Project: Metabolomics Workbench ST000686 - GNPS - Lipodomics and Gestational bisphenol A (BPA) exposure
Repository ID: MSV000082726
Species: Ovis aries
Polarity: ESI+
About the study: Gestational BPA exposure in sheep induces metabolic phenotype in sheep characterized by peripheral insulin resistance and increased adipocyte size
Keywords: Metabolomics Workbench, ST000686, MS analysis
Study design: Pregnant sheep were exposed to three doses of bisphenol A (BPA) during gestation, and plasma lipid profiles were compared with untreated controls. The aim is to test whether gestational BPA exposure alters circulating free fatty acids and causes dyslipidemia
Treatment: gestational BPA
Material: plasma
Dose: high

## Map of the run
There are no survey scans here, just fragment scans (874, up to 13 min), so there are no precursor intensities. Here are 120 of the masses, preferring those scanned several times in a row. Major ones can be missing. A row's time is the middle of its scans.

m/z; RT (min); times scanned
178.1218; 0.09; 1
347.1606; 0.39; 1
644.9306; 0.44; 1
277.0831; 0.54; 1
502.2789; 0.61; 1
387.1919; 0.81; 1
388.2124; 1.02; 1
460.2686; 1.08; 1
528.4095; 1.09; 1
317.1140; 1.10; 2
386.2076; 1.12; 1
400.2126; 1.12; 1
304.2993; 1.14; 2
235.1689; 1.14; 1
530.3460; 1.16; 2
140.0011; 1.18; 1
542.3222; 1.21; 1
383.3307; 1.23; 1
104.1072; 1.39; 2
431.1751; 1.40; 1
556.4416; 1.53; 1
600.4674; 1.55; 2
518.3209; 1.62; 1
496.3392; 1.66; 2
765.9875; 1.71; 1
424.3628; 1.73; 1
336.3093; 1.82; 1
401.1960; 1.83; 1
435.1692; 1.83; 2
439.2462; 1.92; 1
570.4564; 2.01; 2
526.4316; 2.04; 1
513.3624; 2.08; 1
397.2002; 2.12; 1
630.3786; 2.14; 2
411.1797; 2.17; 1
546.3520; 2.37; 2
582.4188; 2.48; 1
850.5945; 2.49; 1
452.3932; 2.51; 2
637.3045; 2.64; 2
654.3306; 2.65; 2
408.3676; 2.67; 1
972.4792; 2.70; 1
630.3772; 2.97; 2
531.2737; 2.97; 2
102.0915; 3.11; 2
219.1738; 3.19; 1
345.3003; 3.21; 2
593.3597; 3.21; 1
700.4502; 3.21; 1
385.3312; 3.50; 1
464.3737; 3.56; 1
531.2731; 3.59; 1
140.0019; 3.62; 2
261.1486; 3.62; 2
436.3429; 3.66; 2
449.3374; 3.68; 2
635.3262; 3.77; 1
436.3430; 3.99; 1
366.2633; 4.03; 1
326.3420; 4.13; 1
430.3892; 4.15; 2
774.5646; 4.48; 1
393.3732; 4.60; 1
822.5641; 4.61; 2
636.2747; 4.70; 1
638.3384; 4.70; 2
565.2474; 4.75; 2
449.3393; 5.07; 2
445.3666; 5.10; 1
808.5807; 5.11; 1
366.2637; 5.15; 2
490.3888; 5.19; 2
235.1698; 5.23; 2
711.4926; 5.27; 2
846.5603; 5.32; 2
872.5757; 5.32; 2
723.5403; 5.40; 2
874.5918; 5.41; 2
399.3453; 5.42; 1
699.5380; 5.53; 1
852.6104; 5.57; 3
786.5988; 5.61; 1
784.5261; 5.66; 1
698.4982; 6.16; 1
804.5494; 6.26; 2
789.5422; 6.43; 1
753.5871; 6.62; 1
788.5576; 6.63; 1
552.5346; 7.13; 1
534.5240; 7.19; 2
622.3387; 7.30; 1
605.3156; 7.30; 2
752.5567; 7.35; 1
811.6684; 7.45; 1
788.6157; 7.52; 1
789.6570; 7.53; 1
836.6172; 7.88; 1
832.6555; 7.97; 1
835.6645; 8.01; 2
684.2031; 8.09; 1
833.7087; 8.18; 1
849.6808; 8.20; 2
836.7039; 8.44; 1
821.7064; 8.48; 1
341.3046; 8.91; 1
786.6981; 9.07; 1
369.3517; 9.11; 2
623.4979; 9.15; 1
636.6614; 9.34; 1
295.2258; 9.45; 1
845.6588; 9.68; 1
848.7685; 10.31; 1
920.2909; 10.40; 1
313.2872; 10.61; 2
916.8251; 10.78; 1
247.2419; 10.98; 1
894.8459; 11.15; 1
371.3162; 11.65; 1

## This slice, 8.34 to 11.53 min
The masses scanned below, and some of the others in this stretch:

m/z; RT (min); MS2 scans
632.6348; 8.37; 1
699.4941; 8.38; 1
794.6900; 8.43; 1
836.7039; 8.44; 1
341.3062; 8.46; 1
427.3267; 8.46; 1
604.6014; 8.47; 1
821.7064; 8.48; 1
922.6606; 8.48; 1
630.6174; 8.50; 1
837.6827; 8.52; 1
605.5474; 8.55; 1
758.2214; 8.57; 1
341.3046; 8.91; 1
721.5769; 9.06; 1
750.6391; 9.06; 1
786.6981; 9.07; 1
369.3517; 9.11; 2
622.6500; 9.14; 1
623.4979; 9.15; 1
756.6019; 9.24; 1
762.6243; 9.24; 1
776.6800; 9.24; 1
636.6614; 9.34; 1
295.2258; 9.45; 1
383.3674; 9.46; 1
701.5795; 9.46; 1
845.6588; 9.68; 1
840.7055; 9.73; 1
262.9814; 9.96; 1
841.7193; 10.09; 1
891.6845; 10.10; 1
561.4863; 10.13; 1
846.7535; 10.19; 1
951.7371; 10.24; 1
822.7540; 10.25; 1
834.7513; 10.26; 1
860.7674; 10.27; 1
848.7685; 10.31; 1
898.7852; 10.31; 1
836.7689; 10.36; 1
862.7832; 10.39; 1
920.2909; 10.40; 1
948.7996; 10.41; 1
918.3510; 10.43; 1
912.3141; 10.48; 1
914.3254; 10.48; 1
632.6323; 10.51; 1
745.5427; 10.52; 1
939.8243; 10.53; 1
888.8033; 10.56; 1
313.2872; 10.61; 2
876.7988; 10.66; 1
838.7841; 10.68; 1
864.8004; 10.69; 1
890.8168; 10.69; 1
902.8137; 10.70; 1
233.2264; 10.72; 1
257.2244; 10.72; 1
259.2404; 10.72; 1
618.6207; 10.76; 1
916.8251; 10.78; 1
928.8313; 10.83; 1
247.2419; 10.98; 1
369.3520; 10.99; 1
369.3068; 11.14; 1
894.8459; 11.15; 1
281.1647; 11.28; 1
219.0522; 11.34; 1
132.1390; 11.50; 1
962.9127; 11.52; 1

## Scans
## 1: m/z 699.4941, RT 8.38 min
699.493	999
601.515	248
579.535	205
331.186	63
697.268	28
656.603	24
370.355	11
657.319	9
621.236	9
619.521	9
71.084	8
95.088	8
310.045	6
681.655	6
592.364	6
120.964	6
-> Likely the lipid PA 34:0 (C37H73O8P, [M+Na]+). This ion alone may not settle the call. (p = 0.80).
Peaks:
- 601.515 C37H70NaO4+ (loss of H3PO4)
- 699.493 precursor

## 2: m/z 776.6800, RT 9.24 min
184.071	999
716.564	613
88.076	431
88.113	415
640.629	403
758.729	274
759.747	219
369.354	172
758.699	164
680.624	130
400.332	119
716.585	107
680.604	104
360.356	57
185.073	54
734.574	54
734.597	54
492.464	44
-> By mass alone: 88.113 C5H14N+, 88.076 C4H10NO+.

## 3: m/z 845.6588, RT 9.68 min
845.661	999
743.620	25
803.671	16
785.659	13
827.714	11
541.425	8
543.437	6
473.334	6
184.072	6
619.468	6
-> Tentative composition C53H90NaO6+.
Peaks:
- 743.620 C47H83O6+
- 845.661 precursor

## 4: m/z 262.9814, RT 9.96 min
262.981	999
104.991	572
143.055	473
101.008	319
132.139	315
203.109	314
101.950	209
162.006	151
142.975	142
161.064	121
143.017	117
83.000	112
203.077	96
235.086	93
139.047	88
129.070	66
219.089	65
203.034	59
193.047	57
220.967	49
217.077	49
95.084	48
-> Unassigned.

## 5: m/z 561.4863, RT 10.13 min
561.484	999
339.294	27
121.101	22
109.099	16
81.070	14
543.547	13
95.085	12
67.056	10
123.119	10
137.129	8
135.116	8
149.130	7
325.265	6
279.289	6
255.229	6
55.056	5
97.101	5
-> Tentative composition C36H65O4+.

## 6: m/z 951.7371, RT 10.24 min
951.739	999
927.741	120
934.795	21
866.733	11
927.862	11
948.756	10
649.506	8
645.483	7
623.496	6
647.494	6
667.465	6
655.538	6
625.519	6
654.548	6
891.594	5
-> Tentative composition C63H99O6+. A better scan would help confirm this.

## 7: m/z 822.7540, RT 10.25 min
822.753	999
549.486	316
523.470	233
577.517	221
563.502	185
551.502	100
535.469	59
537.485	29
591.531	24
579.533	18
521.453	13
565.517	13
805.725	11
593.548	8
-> triacylglycerol; TG 48:1; C51H96O6; [M+NH4]+. Only the total of carbons and double bonds is known.
Peaks:
- 521.453 C33H61O4+
- 523.470 C33H63O4+
- 535.469 C34H63O4+
- 537.485 C34H65O4+
- 549.486 C35H65O4+
- 551.502 C35H67O4+
- 563.502 C36H67O4+
- 565.517 C36H69O4+
- 577.517 C37H69O4+
- 579.533 C37H71O4+
- 591.531 C38H71O4+
- 822.753 precursor

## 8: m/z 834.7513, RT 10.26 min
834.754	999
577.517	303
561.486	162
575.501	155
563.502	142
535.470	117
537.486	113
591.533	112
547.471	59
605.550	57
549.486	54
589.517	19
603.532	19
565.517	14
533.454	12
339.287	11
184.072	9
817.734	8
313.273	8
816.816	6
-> [M+NH4]+ of TG 49:2, C52H96O6 (rule-based lipid annotation).
Peaks:
- 535.470 C34H63O4+
- 537.486 C34H65O4+
- 547.471 C35H63O4+
- 549.486 C35H65O4+
- 561.486 C36H65O4+
- 563.502 C36H67O4+
- 565.517 C36H69O4+
- 575.501 C37H67O4+
- 577.517 C37H69O4+
- 589.517 C38H69O4+
- 591.533 C38H71O4+
- 603.532 C39H71O4+
- 605.550 C39H73O4+
- 834.754 precursor

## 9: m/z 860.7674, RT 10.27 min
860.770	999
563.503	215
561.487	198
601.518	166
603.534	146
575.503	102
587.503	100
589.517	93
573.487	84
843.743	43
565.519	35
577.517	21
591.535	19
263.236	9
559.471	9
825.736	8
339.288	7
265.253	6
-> Lipid: TG 51:3 (C54H98O6, [M+NH4]+).
Peaks:
- 263.236 C18H31O+
- 561.487 C36H65O4+
- 563.503 C36H67O4+
- 565.519 C36H69O4+
- 573.487 C37H65O4+
- 575.503 C37H67O4+
- 577.517 C37H69O4+
- 587.503 C38H67O4+
- 589.517 C38H69O4+
- 591.535 C38H71O4+
- 601.518 C39H69O4+
- 603.534 C39H71O4+
- 843.743 C54H99O6+ (loss of NH3)
- 860.770 precursor

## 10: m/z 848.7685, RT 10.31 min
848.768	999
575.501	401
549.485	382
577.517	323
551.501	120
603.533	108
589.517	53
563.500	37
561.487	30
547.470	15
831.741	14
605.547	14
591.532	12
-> Level 3: TG 50:2 | C53H98O6 | [M+NH4]+. Sum composition; the individual chains are not resolved.
Peaks:
- 549.485 C35H65O4+
- 551.501 C35H67O4+
- 561.487 C36H65O4+
- 563.500 C36H67O4+
- 575.501 C37H67O4+
- 577.517 C37H69O4+
- 589.517 C38H69O4+
- 603.533 C39H71O4+
- 848.768 precursor

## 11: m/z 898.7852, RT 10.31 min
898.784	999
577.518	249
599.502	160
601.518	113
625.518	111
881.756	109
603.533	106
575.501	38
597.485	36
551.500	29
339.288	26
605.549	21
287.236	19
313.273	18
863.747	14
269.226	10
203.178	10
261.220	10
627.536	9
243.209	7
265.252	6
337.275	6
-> [M+NH4]+ of TG 54:5, C57H100O6 (rule-based lipid annotation).
Peaks:
- 203.178 C15H23+
- 269.226 C20H29+
- 287.236 C20H31O+
- 313.273 C19H37O3+
- 339.288 C21H39O3+
- 551.500 C35H67O4+
- 575.501 C37H67O4+
- 577.518 C37H69O4+
- 597.485 C39H65O4+
- 599.502 C39H67O4+
- 601.518 C39H69O4+
- 603.533 C39H71O4+
- 605.549 C39H73O4+
- 625.518 C41H69O4+
- 863.747 C57H99O5+ (loss of H2O + NH3)
- 881.756 C57H101O6+ (loss of NH3)
- 898.784 precursor

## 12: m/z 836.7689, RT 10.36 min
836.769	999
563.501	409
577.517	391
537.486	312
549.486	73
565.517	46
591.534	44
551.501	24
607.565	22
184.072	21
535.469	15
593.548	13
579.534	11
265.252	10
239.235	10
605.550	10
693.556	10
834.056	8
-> Level 3: TG 49:1 | C52H98O6 | [M+NH4]+. Only the total of carbons and double bonds is known.
Peaks:
- 537.486 C34H65O4+
- 549.486 C35H65O4+
- 551.501 C35H67O4+
- 563.501 C36H67O4+
- 565.517 C36H69O4+
- 577.517 C37H69O4+
- 591.534 C38H71O4+
- 607.565 C39H75O4+
- 836.769 precursor

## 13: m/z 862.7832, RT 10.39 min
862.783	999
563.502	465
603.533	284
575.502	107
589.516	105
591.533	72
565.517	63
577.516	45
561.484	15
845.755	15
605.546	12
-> [M+NH4]+ of TG 51:2, C54H100O6 (rule-based lipid annotation).
Peaks:
- 563.502 C36H67O4+
- 565.517 C36H69O4+
- 575.502 C37H67O4+
- 577.516 C37H69O4+
- 589.516 C38H69O4+
- 591.533 C38H71O4+
- 603.533 C39H71O4+
- 862.783 precursor

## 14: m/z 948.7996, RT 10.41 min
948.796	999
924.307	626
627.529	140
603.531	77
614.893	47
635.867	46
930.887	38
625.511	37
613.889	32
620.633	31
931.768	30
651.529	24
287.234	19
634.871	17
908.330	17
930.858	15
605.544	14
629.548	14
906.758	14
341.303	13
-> Composition C61H106NO6+; not identified further.

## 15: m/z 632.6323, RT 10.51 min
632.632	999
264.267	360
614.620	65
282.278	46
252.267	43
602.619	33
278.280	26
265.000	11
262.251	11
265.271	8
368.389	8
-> The fragments point to ceramide: Cer 18:1;O2/24:0, C42H83NO3, [M+H-H2O]+.
Peaks:
- 252.267 C17H34N+
- 264.267 C18H34N+
- 282.278 C18H36NO+
- 602.619 C41H80NO+ (loss of CH2O)
- 614.620 C42H80NO+ (loss of H2O)
- 632.632 precursor

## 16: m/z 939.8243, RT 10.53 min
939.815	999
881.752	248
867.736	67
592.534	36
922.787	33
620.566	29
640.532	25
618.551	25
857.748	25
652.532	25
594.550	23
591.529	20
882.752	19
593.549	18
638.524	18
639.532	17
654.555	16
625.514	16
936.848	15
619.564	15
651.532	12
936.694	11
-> Tentative composition C60H108NO6+.

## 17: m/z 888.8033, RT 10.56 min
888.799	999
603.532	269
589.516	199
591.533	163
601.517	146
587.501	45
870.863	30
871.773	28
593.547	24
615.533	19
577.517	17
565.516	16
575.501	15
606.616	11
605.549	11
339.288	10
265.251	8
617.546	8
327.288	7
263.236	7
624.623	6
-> Lipid: TG 53:3 (C56H102O6, [M+NH4]+). Only the total of carbons and double bonds is known.
Peaks:
- 565.516 C36H69O4+
- 575.501 C37H67O4+
- 577.517 C37H69O4+
- 587.501 C38H67O4+
- 589.516 C38H69O4+
- 591.533 C38H71O4+
- 593.547 C38H73O4+
- 601.517 C39H69O4+
- 603.532 C39H71O4+
- 605.549 C39H73O4+
- 606.616 C40H80NO2+
- 615.533 C40H71O4+
- 871.773 C56H103O6+ (loss of NH3)
- 888.799 precursor

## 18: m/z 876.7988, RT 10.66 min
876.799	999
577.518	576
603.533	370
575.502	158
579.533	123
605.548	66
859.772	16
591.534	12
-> [M+NH4]+ of TG 52:2, C55H102O6 (rule-based lipid annotation).
Peaks:
- 575.502 C37H67O4+
- 577.518 C37H69O4+
- 579.533 C37H71O4+
- 603.533 C39H71O4+
- 605.548 C39H73O4+
- 876.799 precursor

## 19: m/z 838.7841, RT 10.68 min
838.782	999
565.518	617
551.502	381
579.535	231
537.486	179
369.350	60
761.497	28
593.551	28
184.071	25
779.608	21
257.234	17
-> Level 3: TG 49:0 | C52H100O6 | [M+NH4]+. Sum composition; the individual chains are not resolved.
Peaks:
- 369.350 C27H45+
- 537.486 C34H65O4+
- 551.502 C35H67O4+
- 565.518 C36H69O4+
- 579.535 C37H71O4+
- 593.551 C38H73O4+
- 838.782 precursor

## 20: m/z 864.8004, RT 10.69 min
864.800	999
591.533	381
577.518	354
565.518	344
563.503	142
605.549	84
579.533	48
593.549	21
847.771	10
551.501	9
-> Lipid: TG 51:1 (C54H102O6, [M+NH4]+). Sum composition; the individual chains are not resolved.
Peaks:
- 563.503 C36H67O4+
- 565.518 C36H69O4+
- 577.518 C37H69O4+
- 579.533 C37H71O4+
- 591.533 C38H71O4+
- 593.549 C38H73O4+
- 605.549 C39H73O4+
- 864.800 precursor

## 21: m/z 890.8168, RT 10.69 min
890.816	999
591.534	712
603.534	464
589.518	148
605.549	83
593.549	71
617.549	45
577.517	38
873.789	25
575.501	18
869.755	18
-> Lipid: TG 53:2 (C56H104O6, [M+NH4]+).
Peaks:
- 577.517 C37H69O4+
- 589.518 C38H69O4+
- 591.534 C38H71O4+
- 593.549 C38H73O4+
- 603.534 C39H71O4+
- 605.549 C39H73O4+
- 617.549 C40H73O4+
- 890.816 precursor

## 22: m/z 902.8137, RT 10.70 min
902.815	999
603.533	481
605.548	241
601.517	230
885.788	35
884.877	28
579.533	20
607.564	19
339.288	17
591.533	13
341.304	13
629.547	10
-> Level 3: TG 54:3 | C57H104O6 | [M+NH4]+. Only the total of carbons and double bonds is known.
Peaks:
- 579.533 C37H71O4+
- 601.517 C39H69O4+
- 603.533 C39H71O4+
- 605.548 C39H73O4+
- 885.788 C57H105O6+ (loss of NH3)
- 902.815 precursor

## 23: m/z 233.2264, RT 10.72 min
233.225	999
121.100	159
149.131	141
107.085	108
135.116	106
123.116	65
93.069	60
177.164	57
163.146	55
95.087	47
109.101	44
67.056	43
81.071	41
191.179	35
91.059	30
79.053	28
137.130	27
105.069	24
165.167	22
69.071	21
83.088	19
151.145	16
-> Composition C17H29+; not identified further. (p = 1.00).
Chance of each structure for C17H30O [M+H-H2O]+:
- heptadeca-7,9,12-trien-6-ol, CCCCC=CCC=CC=CC(O)CCCCC, p=0.13
- C=CCCCCCC(O)C=CC=CCCCCC (in silico), p=0.04
- not listed, p=0.83
Peaks:
- 79.053 C6H7+
- 93.069 C7H9+
- 105.069 C8H9+
- 107.085 C8H11+
- 109.101 C8H13+
- 123.116 C9H15+
- 135.116 C10H15+ (loss of C7H14)
- 149.131 C11H17+ (loss of C6H12)
- 177.164 C13H21+ (loss of C4H8)
- 191.179 C14H23+ (loss of C3H6)
- 233.225 precursor

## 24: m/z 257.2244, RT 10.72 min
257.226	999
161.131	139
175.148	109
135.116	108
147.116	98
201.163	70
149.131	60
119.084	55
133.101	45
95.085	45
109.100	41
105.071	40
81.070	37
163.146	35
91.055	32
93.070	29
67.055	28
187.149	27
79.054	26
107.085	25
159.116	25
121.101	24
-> Composition C19H29+; not identified further. (p = 1.00). Likely class: Steroids and steroid derivatives.
Chance of each structure:
- Androstane-3,17-diol, CC12CCC3C(CCC4CC(O)CCC43C)C1CCC2O as [M+H-2H2O]+, p=0.17
- CC12CCCC1C1CC=C3CC(O)CCC3(C)C1CC2 as [M+H-H2O]+, p=0.09
- CC12CCCC=C1CCC1C2CCC2(C)C(O)CCC12 as [M+H-H2O]+, p=0.09
- not listed, p=0.65
Peaks:
- 79.054 C6H7+
- 81.070 C6H9+
- 91.055 C7H7+
- 93.070 C7H9+
- 95.085 C7H11+
- 105.071 C8H9+
- 107.085 C8H11+
- 109.100 C8H13+
- 119.084 C9H11+
- 121.101 C9H13+
- 133.101 C10H13+
- 135.116 C10H15+
- 147.116 C11H15+
- 149.131 C11H17+
- 159.116 C12H15+ (loss of C7H14)
- 161.131 C12H17+ (loss of C7H12)
- 175.148 C13H19+ (loss of C6H10)
- 187.149 C14H19+ (loss of C5H10)
- 201.163 C15H21+ (loss of C4H8)
- 257.226 precursor

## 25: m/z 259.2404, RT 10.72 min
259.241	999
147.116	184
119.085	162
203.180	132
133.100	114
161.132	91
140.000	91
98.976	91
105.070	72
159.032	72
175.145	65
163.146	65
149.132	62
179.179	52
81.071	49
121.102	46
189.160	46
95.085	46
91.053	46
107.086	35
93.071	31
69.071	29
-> Composition C19H31+; not identified further. (p = 0.95).
Peaks:
- 91.053 C7H7+
- 93.071 C7H9+
- 95.085 C7H11+
- 105.070 C8H9+
- 119.085 C9H11+
- 121.102 C9H13+
- 133.100 C10H13+
- 147.116 C11H15+
- 149.132 C11H17+
- 161.132 C12H17+ (loss of C7H14)
- 179.179 C13H23+ (loss of C6H8)
- 203.180 C15H23+ (loss of C4H8)
- 259.241 precursor

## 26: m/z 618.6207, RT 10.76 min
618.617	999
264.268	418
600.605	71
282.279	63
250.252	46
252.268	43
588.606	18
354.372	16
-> Level 3: Cer 18:1;O2/23:0 | C41H81NO3 | [M+H-H2O]+.
Peaks:
- 250.252 C17H32N+
- 252.268 C17H34N+
- 264.268 C18H34N+
- 282.279 C18H36NO+
- 588.606 C40H78NO+ (loss of CH2O)
- 600.605 C41H78NO+ (loss of H2O)
- 618.617 precursor

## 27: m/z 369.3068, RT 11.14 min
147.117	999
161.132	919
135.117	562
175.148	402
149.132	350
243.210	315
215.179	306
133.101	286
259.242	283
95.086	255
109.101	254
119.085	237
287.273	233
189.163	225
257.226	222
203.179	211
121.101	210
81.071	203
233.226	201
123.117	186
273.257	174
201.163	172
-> By mass alone: 161.132 C12H17+, 149.132 C11H17+, 147.117 C11H15+, 135.117 C10H15+, 133.101 C10H13+, 123.117 C9H15+, 121.101 C9H13+, 119.085 C9H11+, 109.101 C8H13+, 95.086 C7H11+.

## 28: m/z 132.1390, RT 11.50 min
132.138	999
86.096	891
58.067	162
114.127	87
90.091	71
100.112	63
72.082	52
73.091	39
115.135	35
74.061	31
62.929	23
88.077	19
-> C7H18NO+; most likely C7H17NO as [M+H]+. No structure assigned. (p = 0.78). Likely class: Organonitrogen compounds.
Chance of each structure for C7H17NO [M+H]+:
- N-methyl-N-propylpropan-1-amine oxide, CCC[N+](C)([O-])CCC (in silico), p=0.13
- not listed, p=0.87
Peaks:
- 86.096 C5H12N+ (loss of C2H6O)
- 90.091 C4H12NO+ (loss of C3H6)
- 100.112 C6H14N+ (loss of CH4O)
- 114.127 C7H16N+ (loss of H2O)
- 132.138 precursor

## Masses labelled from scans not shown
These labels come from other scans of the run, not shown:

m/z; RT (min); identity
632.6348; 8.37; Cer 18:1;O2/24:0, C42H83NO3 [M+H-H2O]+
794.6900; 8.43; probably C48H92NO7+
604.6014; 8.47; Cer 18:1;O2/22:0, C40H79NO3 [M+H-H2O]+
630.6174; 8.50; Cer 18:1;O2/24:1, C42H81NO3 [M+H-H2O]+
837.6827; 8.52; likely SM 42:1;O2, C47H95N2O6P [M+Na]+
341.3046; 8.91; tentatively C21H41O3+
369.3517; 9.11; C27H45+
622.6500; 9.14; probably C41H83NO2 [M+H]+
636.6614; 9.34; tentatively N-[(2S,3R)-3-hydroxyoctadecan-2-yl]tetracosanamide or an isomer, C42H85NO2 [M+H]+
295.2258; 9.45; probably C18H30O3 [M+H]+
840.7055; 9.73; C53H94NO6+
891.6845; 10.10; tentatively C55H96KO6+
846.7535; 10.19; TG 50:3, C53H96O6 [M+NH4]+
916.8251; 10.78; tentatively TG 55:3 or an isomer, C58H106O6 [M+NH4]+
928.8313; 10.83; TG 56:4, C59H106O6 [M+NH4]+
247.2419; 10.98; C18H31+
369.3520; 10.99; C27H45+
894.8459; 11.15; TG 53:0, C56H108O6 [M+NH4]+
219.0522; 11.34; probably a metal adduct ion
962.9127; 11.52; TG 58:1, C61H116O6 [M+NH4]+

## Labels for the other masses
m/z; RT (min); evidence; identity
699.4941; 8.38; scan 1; likely PA 34:0, C37H73O8P [M+Na]+
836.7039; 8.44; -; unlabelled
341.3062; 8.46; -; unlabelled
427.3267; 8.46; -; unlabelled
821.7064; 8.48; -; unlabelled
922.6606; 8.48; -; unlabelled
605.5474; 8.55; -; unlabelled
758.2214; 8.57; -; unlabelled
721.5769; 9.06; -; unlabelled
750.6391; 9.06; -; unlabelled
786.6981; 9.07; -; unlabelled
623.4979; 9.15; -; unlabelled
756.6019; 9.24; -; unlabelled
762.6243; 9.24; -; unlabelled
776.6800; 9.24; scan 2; unlabelled
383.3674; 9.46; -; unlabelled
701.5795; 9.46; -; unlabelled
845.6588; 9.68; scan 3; tentatively C53H90NaO6+
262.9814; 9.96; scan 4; unlabelled
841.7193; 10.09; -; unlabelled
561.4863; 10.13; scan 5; tentatively C36H65O4+
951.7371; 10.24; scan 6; tentatively C63H99O6+
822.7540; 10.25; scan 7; TG 48:1, C51H96O6 [M+NH4]+
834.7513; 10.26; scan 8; TG 49:2, C52H96O6 [M+NH4]+
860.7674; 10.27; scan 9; TG 51:3, C54H98O6 [M+NH4]+
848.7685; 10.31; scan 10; TG 50:2, C53H98O6 [M+NH4]+
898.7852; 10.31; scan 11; TG 54:5, C57H100O6 [M+NH4]+
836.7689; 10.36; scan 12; TG 49:1, C52H98O6 [M+NH4]+
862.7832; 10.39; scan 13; TG 51:2, C54H100O6 [M+NH4]+
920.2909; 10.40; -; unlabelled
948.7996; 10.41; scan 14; probably C61H106NO6+
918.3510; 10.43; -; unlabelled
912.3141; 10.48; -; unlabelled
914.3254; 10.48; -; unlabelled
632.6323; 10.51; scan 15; Cer 18:1;O2/24:0, C42H83NO3 [M+H-H2O]+
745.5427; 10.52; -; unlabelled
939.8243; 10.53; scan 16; perhaps an isotope peak of C60H108NO6+
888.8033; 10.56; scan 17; TG 53:3, C56H102O6 [M+NH4]+
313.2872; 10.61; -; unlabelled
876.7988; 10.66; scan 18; TG 52:2, C55H102O6 [M+NH4]+
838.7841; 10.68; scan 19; TG 49:0, C52H100O6 [M+NH4]+
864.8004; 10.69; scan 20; TG 51:1, C54H102O6 [M+NH4]+
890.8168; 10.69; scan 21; TG 53:2, C56H104O6 [M+NH4]+
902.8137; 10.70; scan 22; TG 54:3, C57H104O6 [M+NH4]+
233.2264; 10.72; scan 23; C17H29+
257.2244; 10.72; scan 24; C19H29+
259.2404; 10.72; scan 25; C19H31+
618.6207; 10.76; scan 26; Cer 18:1;O2/23:0, C41H81NO3 [M+H-H2O]+
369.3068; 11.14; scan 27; unlabelled
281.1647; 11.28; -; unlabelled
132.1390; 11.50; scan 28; probably C7H17NO [M+H]+